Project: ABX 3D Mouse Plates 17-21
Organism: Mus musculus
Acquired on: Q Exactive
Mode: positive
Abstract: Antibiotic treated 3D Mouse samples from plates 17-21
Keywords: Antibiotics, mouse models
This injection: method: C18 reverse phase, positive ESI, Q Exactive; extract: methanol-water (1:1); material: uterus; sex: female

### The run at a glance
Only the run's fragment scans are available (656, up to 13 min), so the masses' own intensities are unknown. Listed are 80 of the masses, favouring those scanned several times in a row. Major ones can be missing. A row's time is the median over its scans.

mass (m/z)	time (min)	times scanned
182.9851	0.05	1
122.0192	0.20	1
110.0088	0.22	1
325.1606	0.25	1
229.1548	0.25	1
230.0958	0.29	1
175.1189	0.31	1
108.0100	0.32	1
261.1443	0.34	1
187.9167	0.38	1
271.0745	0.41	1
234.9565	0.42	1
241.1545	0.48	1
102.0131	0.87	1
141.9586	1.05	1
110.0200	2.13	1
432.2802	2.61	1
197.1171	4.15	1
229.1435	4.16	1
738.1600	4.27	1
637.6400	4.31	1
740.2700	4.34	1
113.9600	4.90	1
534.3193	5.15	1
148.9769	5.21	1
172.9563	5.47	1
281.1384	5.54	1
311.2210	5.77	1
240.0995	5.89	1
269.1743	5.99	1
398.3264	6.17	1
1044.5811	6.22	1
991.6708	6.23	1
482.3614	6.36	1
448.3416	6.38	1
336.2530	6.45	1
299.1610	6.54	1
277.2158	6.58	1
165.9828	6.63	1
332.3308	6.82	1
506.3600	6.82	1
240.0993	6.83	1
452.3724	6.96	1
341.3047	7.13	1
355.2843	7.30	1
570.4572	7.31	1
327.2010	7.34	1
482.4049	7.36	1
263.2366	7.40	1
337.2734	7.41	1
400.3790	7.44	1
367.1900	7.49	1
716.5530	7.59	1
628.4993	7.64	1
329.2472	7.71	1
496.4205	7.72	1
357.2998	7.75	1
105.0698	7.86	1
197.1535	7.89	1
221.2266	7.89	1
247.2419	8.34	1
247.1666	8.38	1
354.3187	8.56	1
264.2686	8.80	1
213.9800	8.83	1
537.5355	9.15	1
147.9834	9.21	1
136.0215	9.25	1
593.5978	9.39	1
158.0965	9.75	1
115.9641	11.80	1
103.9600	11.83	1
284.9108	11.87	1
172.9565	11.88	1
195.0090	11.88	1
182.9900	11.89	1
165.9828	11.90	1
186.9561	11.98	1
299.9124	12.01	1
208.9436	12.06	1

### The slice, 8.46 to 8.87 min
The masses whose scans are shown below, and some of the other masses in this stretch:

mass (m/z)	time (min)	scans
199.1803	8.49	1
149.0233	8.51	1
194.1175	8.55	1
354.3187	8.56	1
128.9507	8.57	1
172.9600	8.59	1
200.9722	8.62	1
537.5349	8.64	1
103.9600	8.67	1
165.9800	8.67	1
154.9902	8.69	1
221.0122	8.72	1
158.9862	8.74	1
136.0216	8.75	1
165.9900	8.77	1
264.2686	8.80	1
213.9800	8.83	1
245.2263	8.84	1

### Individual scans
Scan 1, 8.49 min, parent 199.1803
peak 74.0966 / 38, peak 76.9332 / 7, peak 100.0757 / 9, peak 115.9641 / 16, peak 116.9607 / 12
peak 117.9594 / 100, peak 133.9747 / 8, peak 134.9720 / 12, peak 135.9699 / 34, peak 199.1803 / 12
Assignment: Ion C11H23N2O+, likely [M+H]+ of C11H22N2O; structure open. Some main peaks are unassigned, so the spectrum may be mixed.

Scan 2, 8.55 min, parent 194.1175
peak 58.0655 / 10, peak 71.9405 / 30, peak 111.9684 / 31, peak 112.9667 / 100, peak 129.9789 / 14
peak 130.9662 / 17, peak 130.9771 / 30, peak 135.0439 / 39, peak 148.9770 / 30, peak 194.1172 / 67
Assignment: Ion formula C11H16NO2+; adduct and structure open. Some main peaks are unassigned, so the spectrum may be mixed.

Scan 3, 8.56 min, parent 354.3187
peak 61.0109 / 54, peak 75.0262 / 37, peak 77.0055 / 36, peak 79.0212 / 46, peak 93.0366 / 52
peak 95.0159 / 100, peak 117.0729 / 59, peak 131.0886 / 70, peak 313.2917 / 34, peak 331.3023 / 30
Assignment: No confident formula. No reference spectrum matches.

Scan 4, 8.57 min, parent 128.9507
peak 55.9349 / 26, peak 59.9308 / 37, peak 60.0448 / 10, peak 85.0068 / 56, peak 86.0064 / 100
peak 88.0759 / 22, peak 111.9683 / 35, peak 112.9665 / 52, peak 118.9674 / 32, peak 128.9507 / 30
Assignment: Likely inorganic or metal-containing ion. This scan alone may not settle the call.

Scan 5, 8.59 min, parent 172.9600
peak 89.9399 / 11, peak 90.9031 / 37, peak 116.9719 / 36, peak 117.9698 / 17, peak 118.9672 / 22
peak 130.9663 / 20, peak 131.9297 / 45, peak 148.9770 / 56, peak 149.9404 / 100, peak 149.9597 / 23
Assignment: Likely inorganic or metal-containing ion.

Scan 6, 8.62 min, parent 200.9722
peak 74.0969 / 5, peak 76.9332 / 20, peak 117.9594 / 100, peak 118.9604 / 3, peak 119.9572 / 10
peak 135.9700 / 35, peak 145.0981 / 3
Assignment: Likely inorganic or metal-containing ion.

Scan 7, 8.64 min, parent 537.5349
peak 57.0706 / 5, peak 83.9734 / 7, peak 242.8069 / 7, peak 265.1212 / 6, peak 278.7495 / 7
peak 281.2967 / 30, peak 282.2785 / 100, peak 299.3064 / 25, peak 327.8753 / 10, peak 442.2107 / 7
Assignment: Tentatively N-[2-(hexadecanoylamino)ethyl]hexadecanamide, CCCCCCCCCCCCCCCC(=O)NCCNC(=O)CCCCCCCCCCCCCCC or a related isomer (C34H68N2O2, [M+H]+). Class: Fatty Acyls.
Chance of each structure for C34H68N2O2 [M+H]+:
- 0.41 N-[2-(hexadecanoylamino)ethyl]hexadecanamide, CCCCCCCCCCCCCCCC(=O)NCCNC(=O)CCCCCCCCCCCCCCC
- 0.04 2-hexyl-N-[2-(2-hexyldecanoylamino)ethyl]decanamide, CCCCCCCCC(CCCCCC)C(=O)NCCNC(=O)C(CCCCCC)CCCCCCCC
- 0.55 something else
Assigned peaks:
- 299.3064 C18H39N2O+
- 282.2785 C18H36NO+
- 57.0706 C4H9+

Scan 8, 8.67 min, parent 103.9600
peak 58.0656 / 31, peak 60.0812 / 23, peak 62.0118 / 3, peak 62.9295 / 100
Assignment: Likely inorganic or metal-containing ion. This scan alone may not settle the call.

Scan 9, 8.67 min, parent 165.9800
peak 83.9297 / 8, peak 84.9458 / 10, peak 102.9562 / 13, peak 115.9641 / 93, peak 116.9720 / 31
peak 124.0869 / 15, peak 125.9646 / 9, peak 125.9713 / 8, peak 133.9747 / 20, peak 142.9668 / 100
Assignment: Likely inorganic or metal-containing ion.

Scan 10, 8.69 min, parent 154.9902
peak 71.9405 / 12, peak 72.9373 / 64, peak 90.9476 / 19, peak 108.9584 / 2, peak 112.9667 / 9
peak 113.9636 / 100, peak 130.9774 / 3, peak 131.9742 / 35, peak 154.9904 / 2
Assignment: Likely inorganic or metal-containing ion.

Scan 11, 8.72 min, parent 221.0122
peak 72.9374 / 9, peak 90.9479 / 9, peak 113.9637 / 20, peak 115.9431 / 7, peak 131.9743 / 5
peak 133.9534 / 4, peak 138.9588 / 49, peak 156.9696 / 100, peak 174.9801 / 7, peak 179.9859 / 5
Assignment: Likely inorganic or metal-containing ion.

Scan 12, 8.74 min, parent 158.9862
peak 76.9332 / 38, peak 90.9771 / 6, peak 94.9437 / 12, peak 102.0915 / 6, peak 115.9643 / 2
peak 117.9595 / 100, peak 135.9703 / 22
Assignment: Likely inorganic or metal-containing ion.

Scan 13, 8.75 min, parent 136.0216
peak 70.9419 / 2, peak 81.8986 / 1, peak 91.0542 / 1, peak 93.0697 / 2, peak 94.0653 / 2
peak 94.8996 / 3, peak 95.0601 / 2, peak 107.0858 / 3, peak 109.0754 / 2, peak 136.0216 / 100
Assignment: Likely inorganic or metal-containing ion. This scan alone may not settle the call.

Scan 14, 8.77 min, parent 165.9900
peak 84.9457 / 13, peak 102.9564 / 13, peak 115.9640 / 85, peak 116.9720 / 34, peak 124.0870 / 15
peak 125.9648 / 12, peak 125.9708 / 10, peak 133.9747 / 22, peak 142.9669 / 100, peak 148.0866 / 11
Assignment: Likely inorganic or metal-containing ion.

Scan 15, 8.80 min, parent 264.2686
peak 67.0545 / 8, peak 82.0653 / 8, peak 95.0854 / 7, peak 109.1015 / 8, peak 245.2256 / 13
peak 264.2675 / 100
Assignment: Ion C18H34N+, likely [M+H]+ of C18H33N; structure open.
Chance of each structure for C18H33N [M+H]+:
- 0.23 oleonitrile, CCCCCCCCC=CCCCCCCCC#N
- 0.14 octadeca-9,12,15-trien-1-amine, CCC=CCC=CCC=CCCCCCCCCN
- 0.06 3-(dicyclohexylmethyl)piperidine, C1CCC(C(C2CCCCC2)C2CCCNC2)CC1
- 0.04 1-[(5E)-6,10-dimethylundeca-5,9-dien-2-yl]piperidine, CC(C)=CCCC(C)=CCCC(C)N1CCCCC1
- 0.53 something else
Assigned peaks:
- 264.2675 C18H34N+ (precursor)
- 109.1015 C8H13+
- 95.0854 C7H11+
- 82.0653 C5H8N+
- 67.0545 C5H7+

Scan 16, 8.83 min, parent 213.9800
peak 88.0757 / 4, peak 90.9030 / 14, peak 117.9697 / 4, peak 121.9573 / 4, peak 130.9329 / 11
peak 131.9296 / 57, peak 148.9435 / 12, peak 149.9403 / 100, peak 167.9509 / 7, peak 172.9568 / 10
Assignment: Likely inorganic or metal-containing ion.

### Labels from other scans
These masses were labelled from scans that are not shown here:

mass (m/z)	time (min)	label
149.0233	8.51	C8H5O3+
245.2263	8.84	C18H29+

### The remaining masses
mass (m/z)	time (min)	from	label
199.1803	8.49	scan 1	probably C11H22N2O [M+H]+ (the spectrum may be mixed)
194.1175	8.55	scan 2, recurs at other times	probably C11H16NO2+ (the spectrum may be mixed) (perhaps background, or a peak's tail)
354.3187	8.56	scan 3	not assigned
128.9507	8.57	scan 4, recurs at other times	probably an inorganic or metal-containing ion (perhaps background, or a peak's tail)
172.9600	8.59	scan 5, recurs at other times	probably an inorganic or metal-containing ion (perhaps background, or a peak's tail)
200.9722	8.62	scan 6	probably an inorganic or metal-containing ion
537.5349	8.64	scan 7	tentatively N-[2-(hexadecanoylamino)ethyl]hexadecanamide or an isomer, C34H68N2O2 [M+H]+, usually a lab contaminant
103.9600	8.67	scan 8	probably an inorganic or metal-containing ion
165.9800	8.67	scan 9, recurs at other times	probably an inorganic or metal-containing ion (perhaps background, or a peak's tail)
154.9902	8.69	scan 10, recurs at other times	probably an inorganic or metal-containing ion (perhaps background, or a peak's tail)
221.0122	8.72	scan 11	probably an inorganic or metal-containing ion
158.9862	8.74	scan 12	probably an inorganic or metal-containing ion
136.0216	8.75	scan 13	probably an inorganic or metal-containing ion
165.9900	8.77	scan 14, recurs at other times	probably an inorganic or metal-containing ion (perhaps background, or a peak's tail)
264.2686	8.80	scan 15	probably C18H33N [M+H]+
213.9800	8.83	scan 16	probably an inorganic or metal-containing ion